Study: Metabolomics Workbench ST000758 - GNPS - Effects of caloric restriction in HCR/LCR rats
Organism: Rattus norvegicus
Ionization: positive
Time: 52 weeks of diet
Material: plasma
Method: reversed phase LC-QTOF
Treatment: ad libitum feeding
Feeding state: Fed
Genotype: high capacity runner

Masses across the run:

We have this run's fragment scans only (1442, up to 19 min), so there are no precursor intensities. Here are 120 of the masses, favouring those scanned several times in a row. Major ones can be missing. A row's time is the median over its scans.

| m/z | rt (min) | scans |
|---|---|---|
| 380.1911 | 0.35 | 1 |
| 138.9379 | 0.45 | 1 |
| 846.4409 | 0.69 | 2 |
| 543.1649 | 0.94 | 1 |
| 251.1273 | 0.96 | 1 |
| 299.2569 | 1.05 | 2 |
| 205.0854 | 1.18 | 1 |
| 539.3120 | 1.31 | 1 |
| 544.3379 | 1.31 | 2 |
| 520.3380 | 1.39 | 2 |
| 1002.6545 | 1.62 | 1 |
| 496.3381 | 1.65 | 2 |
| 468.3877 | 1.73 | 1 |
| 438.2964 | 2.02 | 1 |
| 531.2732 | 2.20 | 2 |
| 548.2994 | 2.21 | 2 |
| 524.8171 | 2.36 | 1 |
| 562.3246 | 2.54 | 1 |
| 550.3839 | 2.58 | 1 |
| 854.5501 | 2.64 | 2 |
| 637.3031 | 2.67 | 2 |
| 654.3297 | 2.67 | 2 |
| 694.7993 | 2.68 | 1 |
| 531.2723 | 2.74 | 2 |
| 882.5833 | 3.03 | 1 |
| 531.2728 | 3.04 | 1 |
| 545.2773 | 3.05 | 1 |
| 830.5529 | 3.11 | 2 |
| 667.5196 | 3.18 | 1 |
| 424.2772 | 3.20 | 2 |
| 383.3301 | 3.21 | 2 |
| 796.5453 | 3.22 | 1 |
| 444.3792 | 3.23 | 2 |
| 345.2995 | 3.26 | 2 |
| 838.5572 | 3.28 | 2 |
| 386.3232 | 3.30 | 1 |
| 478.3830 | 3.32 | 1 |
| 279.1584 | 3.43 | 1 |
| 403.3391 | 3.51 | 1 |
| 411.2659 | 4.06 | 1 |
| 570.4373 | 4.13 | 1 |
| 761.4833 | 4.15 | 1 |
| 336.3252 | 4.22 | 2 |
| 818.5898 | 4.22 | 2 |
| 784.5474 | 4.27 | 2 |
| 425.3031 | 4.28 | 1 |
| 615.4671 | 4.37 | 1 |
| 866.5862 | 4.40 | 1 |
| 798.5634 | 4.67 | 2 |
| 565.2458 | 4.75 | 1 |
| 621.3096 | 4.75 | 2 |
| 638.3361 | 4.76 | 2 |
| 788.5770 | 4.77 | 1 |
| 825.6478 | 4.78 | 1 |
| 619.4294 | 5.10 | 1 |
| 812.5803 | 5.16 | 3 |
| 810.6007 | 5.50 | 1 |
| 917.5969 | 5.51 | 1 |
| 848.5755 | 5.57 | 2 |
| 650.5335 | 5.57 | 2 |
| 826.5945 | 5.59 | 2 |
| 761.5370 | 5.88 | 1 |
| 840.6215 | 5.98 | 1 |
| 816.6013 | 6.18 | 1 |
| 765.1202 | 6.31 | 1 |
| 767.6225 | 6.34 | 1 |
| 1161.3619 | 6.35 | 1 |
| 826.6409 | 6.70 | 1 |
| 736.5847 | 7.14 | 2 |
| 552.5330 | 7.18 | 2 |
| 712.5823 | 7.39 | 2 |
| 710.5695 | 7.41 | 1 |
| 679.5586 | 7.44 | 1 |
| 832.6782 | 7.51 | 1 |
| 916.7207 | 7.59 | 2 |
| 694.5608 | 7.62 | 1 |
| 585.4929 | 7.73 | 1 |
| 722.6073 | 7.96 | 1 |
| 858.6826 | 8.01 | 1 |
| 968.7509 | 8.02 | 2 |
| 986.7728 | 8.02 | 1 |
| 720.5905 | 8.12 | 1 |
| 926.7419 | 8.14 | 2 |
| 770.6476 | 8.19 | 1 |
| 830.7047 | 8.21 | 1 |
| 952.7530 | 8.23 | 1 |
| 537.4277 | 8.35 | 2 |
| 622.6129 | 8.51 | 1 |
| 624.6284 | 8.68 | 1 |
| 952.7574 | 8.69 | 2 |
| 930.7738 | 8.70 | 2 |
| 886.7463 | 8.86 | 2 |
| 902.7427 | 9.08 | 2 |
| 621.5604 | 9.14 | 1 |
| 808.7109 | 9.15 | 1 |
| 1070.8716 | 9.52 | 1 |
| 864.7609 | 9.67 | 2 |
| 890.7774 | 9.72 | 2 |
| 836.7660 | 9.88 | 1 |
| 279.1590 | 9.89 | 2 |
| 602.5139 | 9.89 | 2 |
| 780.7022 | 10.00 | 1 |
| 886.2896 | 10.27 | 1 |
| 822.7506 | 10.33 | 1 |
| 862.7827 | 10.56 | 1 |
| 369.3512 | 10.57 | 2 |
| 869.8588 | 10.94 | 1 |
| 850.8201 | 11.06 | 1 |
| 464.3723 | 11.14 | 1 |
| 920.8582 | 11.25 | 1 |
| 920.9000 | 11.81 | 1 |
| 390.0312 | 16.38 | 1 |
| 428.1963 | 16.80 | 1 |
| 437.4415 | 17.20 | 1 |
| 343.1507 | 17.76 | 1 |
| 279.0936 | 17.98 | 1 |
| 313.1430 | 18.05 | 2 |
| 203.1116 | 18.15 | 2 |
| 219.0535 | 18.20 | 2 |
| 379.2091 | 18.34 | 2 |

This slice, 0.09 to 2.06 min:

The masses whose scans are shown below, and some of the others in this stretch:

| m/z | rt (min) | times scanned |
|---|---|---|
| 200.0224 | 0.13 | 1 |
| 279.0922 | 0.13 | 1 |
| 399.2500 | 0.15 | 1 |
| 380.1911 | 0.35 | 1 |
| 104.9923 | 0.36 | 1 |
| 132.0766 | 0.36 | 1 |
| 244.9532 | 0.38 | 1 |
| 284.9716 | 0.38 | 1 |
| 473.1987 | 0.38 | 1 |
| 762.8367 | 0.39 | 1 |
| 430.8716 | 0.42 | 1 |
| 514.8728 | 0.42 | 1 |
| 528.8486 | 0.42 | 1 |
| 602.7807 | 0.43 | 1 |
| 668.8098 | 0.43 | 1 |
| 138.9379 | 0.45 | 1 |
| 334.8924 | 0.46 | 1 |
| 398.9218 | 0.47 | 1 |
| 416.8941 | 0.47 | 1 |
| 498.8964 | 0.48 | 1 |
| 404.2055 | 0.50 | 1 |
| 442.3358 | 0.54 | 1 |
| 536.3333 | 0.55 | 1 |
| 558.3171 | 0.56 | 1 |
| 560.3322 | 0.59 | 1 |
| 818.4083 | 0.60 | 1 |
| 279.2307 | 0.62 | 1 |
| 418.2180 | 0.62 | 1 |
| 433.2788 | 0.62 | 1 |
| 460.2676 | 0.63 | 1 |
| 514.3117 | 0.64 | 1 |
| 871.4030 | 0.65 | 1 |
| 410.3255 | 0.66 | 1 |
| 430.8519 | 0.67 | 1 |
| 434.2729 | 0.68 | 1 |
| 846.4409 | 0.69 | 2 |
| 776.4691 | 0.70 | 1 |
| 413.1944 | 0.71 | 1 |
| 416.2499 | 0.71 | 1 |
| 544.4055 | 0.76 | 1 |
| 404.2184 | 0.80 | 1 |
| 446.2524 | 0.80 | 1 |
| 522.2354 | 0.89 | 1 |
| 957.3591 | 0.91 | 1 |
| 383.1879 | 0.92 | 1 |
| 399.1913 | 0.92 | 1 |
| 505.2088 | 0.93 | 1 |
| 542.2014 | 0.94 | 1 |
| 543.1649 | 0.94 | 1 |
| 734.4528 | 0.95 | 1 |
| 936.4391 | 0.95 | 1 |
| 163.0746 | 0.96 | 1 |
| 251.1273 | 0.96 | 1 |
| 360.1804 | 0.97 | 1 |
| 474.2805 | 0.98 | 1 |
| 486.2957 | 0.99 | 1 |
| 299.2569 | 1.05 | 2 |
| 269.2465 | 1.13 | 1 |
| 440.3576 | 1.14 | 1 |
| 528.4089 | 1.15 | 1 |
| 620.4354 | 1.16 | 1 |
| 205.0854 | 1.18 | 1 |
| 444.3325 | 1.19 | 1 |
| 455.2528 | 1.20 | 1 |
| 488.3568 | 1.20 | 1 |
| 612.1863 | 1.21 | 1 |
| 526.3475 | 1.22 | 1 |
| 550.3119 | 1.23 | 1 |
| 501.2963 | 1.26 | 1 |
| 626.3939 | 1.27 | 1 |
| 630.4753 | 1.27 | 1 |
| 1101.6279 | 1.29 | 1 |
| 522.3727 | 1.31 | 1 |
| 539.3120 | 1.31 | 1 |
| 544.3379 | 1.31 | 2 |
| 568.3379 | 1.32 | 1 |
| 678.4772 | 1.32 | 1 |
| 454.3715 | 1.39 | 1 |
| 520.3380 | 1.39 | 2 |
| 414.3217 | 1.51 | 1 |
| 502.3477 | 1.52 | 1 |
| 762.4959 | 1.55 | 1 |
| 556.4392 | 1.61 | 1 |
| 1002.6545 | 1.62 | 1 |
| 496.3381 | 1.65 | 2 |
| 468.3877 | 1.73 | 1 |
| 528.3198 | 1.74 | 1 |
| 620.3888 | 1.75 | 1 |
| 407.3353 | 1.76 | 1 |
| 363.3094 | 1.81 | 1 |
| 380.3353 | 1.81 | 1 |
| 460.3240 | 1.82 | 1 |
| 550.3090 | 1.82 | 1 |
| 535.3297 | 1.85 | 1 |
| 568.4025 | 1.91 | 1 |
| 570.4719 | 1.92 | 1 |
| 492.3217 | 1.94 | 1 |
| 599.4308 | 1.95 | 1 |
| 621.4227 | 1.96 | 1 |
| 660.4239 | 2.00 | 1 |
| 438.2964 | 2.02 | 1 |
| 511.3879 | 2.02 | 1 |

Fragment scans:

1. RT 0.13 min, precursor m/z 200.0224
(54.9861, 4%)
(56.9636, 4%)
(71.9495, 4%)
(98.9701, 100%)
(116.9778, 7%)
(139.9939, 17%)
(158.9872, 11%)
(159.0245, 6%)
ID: Probably not a sample metabolite as such: calcium adduct ion, CaC6H10NO4+. This scan alone may not settle the call. Estimated probability 0.78.

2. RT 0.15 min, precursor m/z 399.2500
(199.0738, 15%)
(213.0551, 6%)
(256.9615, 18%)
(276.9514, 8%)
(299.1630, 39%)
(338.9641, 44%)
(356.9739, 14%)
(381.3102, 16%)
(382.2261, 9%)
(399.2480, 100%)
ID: The ion is C18H40O7P+.

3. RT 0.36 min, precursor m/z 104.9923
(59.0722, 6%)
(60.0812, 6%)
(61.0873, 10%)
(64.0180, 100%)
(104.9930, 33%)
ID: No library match. No formula scored well.

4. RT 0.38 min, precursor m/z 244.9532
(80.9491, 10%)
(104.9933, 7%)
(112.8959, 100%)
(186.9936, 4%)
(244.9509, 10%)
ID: Reads as inorganic or metal-containing ion. Estimated probability 0.80.

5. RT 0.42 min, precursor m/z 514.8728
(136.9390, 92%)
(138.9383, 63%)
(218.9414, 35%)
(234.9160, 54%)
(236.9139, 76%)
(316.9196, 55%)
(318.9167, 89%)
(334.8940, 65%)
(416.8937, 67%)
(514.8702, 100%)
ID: Reads as inorganic or metal-containing ion. Estimated probability 0.80.

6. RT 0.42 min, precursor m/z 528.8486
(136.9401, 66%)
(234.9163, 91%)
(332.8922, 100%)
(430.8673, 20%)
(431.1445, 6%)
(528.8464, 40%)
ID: Reads as inorganic or metal-containing ion. Estimated probability 0.80.

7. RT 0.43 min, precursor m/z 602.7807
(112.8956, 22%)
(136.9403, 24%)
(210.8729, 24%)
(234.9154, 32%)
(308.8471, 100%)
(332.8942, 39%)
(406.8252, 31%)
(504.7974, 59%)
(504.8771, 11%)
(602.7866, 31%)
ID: Reads as inorganic or metal-containing ion. Estimated probability 0.80.

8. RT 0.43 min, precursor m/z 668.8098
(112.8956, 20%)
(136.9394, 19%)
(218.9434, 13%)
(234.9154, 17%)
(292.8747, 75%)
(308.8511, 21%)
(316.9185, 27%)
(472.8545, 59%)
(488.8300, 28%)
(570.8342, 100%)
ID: Reads as inorganic or metal-containing ion. Estimated probability 0.80.

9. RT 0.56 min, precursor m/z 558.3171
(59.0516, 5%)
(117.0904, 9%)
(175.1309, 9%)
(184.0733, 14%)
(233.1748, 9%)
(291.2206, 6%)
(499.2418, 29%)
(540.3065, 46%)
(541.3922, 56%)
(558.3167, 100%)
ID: Tentative composition C26H50NNaO8P+. Estimated probability 0.55.
Fragment ions:
- m/z 117.0904 C6H13O2+
- m/z 233.1748 C12H25O4+
- m/z 499.2418 C23H41NaO8P+ loss of C3H9N
- m/z 540.3065 C26H48NNaO7P+ loss of H2O
- m/z 558.3167 precursor

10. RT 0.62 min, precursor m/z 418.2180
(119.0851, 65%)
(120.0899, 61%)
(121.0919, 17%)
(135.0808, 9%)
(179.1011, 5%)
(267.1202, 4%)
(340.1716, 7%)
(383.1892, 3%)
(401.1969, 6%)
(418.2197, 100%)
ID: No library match. Ranked ion formulas (unconfirmed): C21H33NNaO6+, score 0.09. Small ions: 135.0808 C9H11O+, 119.0851 C9H11+.

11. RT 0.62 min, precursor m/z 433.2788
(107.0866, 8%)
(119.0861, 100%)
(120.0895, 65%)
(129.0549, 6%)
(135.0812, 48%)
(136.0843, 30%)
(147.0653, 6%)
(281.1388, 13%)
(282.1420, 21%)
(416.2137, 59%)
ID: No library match. No formula scored well. Small ions: 135.0812 C9H11O+, 129.0549 C6H9O3+, 119.0861 C9H11+.

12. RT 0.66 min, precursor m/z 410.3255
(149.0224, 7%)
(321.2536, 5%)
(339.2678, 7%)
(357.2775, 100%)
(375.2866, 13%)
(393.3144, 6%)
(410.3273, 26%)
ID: [M+NH4]+ of C24H40O4; probably Deoxycholic acid, CC(CCC(=O)O)C1CCC2C3CCC4CC(O)CCC4(C)C3CC(O)C12C or a near isomer. Estimated probability 0.70. Class: Steroids and steroid derivatives. This scan alone may not settle the call.
Fragment ions:
- m/z 149.0224 C8H5O3+
- m/z 339.2678 C24H35O+
- m/z 357.2775 C24H37O2+ loss of 2 H2O + NH3
- m/z 410.3273 precursor
Ranked candidates for C24H40O4 [M+NH4]+:
- Deoxycholic acid, CC(CCC(=O)O)C1CCC2C3CCC4CC(O)CCC4(C)C3CC(O)C12C: 0.30
- ChenoDeoxyCholic acid, CC(CCC(=O)O)C1CCC2C3C(O)CC4CC(O)CCC4(C)C3CCC12C: 0.06
- Hyodeoxycholic acid, CC(CCC(=O)O)C1CCC2C3CC(O)C4CC(O)CCC4(C)C3CCC12C: 0.06
- CC(CCC(=O)O)C1CCC2C3CCC4CC(O)CCC4(C)C3C(O)CC12C: 0.04
- 1beta,3alpha-Dihydroxy-5beta-cholan-24-oic Acid, CC(CCC(=O)O)C1CCC2C3CCC4CC(O)CC(O)C4(C)C3CCC12C: 0.03
- something else: 0.51

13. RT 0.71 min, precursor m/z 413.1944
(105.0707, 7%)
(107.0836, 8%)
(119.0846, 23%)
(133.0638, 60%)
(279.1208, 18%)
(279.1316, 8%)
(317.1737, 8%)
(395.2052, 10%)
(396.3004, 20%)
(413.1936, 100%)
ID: Likely formula C24H28O6 ([M+H]+, ion C24H29O6+). This scan alone may not settle the call. Estimated probability 0.83.
Fragment ions:
- m/z 105.0707 C8H9+
- m/z 119.0846 C9H11+
- m/z 133.0638 C9H9O+
- m/z 279.1208 C15H19O5+
- m/z 317.1737 C19H25O4+ loss of C5H4O2
- m/z 413.1936 precursor

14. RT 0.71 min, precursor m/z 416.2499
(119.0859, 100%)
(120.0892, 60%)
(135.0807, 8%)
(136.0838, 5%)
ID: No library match. No formula scored well. Small ions: 135.0807 C9H11O+, 119.0859 C9H11+.

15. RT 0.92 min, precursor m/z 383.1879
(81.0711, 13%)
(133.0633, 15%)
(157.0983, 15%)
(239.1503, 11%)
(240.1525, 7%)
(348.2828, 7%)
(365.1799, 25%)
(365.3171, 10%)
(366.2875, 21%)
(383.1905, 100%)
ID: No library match. No formula scored well. Mass differences fit H2O to 365.1799.

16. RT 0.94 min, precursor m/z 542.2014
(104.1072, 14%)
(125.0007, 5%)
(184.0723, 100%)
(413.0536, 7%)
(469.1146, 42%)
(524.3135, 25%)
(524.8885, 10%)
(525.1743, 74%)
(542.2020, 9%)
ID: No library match. No formula scored well. Mass differences fit NH3 to 525.1743. Small ions: 104.1072 C5H14NO+.

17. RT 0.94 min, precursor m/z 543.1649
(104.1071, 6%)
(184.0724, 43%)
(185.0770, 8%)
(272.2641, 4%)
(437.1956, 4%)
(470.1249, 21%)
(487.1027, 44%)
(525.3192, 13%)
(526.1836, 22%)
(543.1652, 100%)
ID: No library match. No formula scored well. Mass differences fit C4H8 to 487.1027. Small ions: 104.1071 C5H14NO+.

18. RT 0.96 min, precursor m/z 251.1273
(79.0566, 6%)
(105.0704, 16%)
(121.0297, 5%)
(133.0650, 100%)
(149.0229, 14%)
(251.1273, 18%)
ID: Likely formula C14H18O4 ([M+H]+, ion C14H19O4+). This scan alone may not settle the call. Estimated probability 0.85.
Fragment ions:
- m/z 105.0704 C8H9+
- m/z 133.0650 C9H9O+
- m/z 149.0229 C8H5O3+
- m/z 251.1273 precursor
Ranked candidates for C14H18O4 [M+H]+:
- 2-methylpropanoyloxymethyl 4-ethylbenzoate, CCc1ccc(C(=O)OCOC(=O)C(C)C)cc1: 0.13
- something else: 0.87

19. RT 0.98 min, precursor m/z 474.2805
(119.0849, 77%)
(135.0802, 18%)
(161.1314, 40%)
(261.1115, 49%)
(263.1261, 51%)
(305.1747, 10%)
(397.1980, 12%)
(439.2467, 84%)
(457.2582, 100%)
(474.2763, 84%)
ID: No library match. Ranked ion formulas (unconfirmed): C25H41NNaO6+, score 0.28. Mass differences fit H2O + NH3 to 439.2467. Small ions: 119.0849 C9H11+.

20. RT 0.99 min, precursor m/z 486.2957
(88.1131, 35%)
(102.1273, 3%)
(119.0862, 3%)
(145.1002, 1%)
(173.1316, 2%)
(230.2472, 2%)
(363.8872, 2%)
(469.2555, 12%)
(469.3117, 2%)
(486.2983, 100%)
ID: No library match. No formula scored well. Small ions: 119.0862 C9H11+, 102.1273 C6H16N+, 88.1131 C5H14N+.

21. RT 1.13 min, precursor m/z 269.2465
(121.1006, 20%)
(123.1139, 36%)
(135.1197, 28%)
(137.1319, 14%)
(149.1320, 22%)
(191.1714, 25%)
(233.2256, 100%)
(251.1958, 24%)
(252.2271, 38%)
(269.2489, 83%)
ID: Tentative composition C17H33O2+.

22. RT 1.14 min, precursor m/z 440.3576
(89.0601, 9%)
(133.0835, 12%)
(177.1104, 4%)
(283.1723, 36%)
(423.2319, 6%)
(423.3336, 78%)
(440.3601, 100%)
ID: Likely formula C22H46O7 ([M+NH4]+, ion C22H50NO7+). This scan alone may not settle the call. Estimated probability 0.79.
Fragment ions:
- m/z 89.0601 C4H9O2+
- m/z 423.3336 C22H47O7+ loss of NH3
- m/z 440.3601 precursor
Ranked candidates for C22H46O7 [M+NH4]+:
- CCCCCCCCCCOCCOCCOCCOCCOCCOCCO: 0.35
- CC(C)CCCCCCCOCCOCCOCCOCCOCCOCCO: 0.04
- something else: 0.61

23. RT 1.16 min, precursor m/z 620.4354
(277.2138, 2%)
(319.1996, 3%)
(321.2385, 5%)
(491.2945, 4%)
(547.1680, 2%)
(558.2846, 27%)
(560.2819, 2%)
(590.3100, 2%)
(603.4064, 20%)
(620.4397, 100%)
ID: Tentative composition C32H62NO10+.

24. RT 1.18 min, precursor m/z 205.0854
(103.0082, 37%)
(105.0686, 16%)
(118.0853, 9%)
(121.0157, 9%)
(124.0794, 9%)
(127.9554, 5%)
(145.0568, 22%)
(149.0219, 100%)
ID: The ion is C12H13O3+. This scan alone may not settle the call.

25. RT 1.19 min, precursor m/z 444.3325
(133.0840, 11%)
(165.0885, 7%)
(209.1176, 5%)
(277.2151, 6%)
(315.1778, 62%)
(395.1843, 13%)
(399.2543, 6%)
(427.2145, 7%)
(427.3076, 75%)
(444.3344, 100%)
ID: The ion is C24H46NO6+. This scan alone may not settle the call.

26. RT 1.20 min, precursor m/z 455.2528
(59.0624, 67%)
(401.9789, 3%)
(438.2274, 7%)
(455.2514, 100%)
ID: The ion is C26H35N2O5+. This ion alone may not settle the call.

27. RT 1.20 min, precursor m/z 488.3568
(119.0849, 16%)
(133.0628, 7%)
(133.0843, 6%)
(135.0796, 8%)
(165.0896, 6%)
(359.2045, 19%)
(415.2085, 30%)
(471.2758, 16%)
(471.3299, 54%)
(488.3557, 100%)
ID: Likely CC(C)(C)CC(C)(C)c1ccc(OCCOCCOCCOCCOCCOCCO)cc1 (C26H46O7, [M+NH4]+). Estimated probability 0.73. Class: Benzene and substituted derivatives. This scan alone may not settle the call.
Fragment ions:
- m/z 119.0849 C9H11+
- m/z 135.0796 C9H11O+
- m/z 359.2045 C18H31O7+ from *c1ccc(OCCOCCOCCOCCOCCOCCO)cc1
- m/z 471.3299 C26H47O7+ loss of NH3
- m/z 488.3557 precursor
Ranked candidates for C26H46O7 [M+NH4]+:
- CC(C)(C)CC(C)(C)c1ccc(OCCOCCOCCOCCOCCOCCO)cc1: 0.73
- something else: 0.27

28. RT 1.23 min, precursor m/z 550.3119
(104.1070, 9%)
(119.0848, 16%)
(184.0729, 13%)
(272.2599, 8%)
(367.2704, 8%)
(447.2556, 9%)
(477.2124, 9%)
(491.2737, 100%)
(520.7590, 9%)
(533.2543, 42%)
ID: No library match. No formula scored well. Small ions: 119.0848 C9H11+, 104.1070 C5H14NO+.

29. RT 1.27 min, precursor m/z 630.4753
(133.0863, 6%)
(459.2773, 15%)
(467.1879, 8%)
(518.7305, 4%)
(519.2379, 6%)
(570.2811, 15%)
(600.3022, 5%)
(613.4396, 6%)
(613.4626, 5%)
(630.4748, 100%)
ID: Likely formula C31H64O11 ([M+NH4]+, ion C31H68NO11+).

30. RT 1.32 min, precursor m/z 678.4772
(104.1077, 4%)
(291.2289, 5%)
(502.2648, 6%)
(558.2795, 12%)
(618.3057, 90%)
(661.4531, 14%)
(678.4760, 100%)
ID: Tentative composition C35H68NO11+. This scan alone may not settle the call.

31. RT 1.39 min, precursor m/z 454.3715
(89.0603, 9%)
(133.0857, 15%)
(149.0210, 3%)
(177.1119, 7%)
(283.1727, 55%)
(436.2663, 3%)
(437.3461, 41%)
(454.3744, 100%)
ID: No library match. No formula scored well. Mass differences fit NH3 to 437.3461. Small ions: 89.0603 C4H9O2+. Often a marker: 89.0603 (polyethylene glycol unit); isomers are possible.

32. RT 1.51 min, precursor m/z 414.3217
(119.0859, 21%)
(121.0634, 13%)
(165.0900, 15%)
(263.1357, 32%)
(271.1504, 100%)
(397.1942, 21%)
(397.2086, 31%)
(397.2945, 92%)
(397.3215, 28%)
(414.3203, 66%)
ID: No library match. No formula scored well. Small ions: 119.0859 C9H11+.

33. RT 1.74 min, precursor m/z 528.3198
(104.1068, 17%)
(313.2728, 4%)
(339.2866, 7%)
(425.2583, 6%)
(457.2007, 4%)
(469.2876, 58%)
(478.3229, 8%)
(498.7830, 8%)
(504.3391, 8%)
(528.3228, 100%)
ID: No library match. Ranked ion formulas (unconfirmed): C33H42N3O3+, score 0.11. Small ions: 104.1068 C5H14NO+. Often a marker: 104.1068 (choline); isomers are possible.

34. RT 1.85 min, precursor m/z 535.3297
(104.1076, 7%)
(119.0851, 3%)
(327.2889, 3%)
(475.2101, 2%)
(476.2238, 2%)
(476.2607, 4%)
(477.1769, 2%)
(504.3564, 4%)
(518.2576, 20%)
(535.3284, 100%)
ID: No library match. No formula scored well. Small ions: 119.0851 C9H11+, 104.1076 C5H14NO+. Often a marker: 104.1076 (choline); isomers are possible.

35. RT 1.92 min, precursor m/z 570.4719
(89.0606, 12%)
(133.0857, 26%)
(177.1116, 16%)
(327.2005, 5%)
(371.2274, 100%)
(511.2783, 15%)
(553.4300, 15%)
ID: Tentative composition C33H64NO6+. The call may need more than this one scan.

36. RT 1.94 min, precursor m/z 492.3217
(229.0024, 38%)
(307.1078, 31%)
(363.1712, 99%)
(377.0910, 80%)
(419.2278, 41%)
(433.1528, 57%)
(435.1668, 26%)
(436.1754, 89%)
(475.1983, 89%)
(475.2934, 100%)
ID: Tentative composition C28H47NO4P+. This scan alone may not settle the call.

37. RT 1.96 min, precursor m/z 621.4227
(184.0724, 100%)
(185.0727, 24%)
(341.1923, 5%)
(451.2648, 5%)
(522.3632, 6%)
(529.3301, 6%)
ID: Tentative composition C31H62N2O8P+.
Fragment ions:
- m/z 184.0724 C5H15NO4P+
- m/z 529.3301 C28H50O7P+

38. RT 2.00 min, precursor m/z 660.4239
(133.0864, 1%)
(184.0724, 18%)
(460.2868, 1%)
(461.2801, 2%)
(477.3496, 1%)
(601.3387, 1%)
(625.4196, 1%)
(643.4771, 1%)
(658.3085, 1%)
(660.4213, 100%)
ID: A weak lead: PS O-28:3, C34H62NO9P, [M+H]+. This scan alone may not settle the call. Estimated probability 0.61.
Fragment ions:
- m/z 184.0724 C5H15NO4P+
- m/z 477.3496 C29H50O3P+
- m/z 660.4213 precursor

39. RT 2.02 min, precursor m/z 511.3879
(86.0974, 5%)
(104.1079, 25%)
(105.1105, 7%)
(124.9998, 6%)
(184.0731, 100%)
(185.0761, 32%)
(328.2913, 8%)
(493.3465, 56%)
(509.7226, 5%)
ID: Tentative composition C25H56N2O6P+. This scan alone may not settle the call. Estimated probability 0.71.
Fragment ions:
- m/z 86.0974 C5H12N+
- m/z 104.1079 C5H14NO+
- m/z 124.9998 C2H6O4P+
- m/z 184.0731 C5H15NO4P+

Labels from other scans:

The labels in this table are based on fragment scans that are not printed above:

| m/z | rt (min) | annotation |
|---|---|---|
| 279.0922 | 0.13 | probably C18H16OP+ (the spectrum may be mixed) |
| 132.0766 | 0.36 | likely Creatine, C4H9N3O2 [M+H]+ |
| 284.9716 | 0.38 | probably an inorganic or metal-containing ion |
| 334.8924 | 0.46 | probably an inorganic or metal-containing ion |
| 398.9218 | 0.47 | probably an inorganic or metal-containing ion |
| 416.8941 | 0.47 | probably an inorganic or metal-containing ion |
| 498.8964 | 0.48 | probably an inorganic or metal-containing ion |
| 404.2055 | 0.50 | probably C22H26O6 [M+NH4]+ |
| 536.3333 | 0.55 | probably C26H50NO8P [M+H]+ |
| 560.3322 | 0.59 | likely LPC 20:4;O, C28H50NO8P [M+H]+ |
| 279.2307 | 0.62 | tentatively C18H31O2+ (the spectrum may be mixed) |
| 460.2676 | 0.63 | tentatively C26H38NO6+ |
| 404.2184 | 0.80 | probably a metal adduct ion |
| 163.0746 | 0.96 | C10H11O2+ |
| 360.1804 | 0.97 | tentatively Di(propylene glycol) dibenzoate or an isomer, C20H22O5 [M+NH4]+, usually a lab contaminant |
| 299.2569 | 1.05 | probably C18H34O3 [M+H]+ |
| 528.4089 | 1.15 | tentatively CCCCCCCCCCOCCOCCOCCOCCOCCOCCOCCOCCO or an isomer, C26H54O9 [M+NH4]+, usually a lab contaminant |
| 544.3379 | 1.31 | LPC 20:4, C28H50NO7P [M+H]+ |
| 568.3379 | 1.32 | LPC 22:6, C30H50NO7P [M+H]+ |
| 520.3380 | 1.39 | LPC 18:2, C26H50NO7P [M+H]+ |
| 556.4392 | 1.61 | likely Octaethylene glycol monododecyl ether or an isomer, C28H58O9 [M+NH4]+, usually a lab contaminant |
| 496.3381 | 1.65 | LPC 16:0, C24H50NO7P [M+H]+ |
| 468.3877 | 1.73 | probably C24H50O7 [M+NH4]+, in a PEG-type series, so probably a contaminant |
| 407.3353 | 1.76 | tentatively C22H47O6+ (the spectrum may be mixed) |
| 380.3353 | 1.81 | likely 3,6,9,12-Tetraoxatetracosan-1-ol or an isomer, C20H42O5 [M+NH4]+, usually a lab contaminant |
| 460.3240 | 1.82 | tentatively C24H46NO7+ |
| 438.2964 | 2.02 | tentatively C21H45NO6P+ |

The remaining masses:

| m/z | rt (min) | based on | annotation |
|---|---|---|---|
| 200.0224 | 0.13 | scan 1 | probably a calcium adduct ion |
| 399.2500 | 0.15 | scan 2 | probably C18H40O7P+ |
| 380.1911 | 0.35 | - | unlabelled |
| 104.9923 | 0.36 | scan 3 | unlabelled |
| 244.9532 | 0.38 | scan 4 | probably an inorganic or metal-containing ion |
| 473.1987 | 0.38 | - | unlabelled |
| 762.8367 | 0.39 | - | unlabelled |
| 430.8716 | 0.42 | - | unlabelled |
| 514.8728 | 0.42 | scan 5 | probably an inorganic or metal-containing ion |
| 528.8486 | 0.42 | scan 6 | probably an inorganic or metal-containing ion |
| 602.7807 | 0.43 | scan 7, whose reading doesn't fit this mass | unlabelled |
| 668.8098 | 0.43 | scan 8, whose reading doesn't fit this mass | unlabelled |
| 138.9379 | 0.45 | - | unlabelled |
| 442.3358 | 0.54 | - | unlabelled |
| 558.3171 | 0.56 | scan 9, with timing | probably [M+Na]+ of the molecule that gives 536.3333 (C26H50NO8P) |
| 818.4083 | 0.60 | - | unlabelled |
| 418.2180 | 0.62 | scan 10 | unlabelled |
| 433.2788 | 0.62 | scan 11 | unlabelled |
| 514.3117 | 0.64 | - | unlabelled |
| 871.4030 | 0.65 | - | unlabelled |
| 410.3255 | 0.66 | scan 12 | likely Deoxycholic acid or an isomer, C24H40O4 [M+NH4]+ |
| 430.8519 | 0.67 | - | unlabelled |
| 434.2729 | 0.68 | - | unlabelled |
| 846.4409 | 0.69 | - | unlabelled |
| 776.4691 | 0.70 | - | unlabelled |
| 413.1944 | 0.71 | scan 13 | probably C24H28O6 [M+H]+ |
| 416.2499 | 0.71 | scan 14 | unlabelled |
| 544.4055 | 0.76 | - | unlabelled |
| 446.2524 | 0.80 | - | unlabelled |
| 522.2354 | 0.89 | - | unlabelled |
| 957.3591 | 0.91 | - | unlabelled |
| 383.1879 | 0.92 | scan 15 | unlabelled |
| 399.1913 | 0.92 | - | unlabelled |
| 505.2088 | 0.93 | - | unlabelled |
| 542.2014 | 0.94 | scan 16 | unlabelled |
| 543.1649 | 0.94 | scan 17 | unlabelled |
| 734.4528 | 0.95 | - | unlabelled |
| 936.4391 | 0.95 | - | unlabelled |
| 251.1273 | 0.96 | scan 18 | probably C14H18O4 [M+H]+ |
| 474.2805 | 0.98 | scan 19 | unlabelled |
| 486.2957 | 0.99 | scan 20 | unlabelled |
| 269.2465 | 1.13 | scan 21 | tentatively C17H33O2+ |
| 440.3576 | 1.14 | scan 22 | probably C22H46O7 [M+NH4]+ |
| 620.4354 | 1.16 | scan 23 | tentatively C32H62NO10+ |
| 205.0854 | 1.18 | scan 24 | probably C12H13O3+ |
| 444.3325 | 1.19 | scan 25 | probably C24H46NO6+ |
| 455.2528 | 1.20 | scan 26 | probably C26H35N2O5+ |
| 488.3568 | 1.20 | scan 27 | likely CC(C)(C)CC(C)(C)c1ccc(OCCOCCOCCOCCOCCOCCO)cc1, C26H46O7 [M+NH4]+, usually a lab contaminant |
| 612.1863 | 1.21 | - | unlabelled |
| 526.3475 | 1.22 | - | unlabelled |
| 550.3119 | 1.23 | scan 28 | unlabelled |
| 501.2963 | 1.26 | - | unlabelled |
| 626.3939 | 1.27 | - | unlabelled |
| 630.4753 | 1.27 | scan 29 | probably C31H64O11 [M+NH4]+ |
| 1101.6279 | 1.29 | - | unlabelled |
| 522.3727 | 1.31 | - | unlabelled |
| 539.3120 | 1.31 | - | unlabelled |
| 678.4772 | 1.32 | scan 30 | tentatively C35H68NO11+ |
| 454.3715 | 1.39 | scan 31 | unlabelled |
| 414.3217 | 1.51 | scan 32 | unlabelled |
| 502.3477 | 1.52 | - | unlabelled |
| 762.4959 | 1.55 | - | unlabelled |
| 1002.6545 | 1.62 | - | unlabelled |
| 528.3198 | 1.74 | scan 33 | unlabelled |
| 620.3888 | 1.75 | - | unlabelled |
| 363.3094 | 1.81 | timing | probably [M+H]+ of the molecule that gives 380.3353 (likely 3,6,9,12-Tetraoxatetracosan-1-ol or an isomer), usually a lab contaminant |
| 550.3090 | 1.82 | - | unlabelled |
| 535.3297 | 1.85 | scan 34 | unlabelled |
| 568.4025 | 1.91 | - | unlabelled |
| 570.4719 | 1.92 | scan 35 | tentatively C33H64NO6+ |
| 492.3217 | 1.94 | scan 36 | tentatively C28H47NO4P+ |
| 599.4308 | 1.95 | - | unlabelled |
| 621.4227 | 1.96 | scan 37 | tentatively C31H62N2O8P+ |
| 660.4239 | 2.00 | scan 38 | tentatively PS O-28:3, C34H62NO9P [M+H]+ |
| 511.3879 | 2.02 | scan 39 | tentatively C25H56N2O6P+ |

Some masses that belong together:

- At 0.55 min, 2 masses probably come from one molecule, C26H50NO8P: 536.3333 [M+H]+ and 558.3171 [M+Na]+.
- At 1.81 min, 2 masses probably come from one molecule, likely 3,6,9,12-Tetraoxatetracosan-1-ol or an isomer (C20H42O5), usually a lab contaminant: 380.3353 [M+NH4]+ and 363.3094 [M+H]+.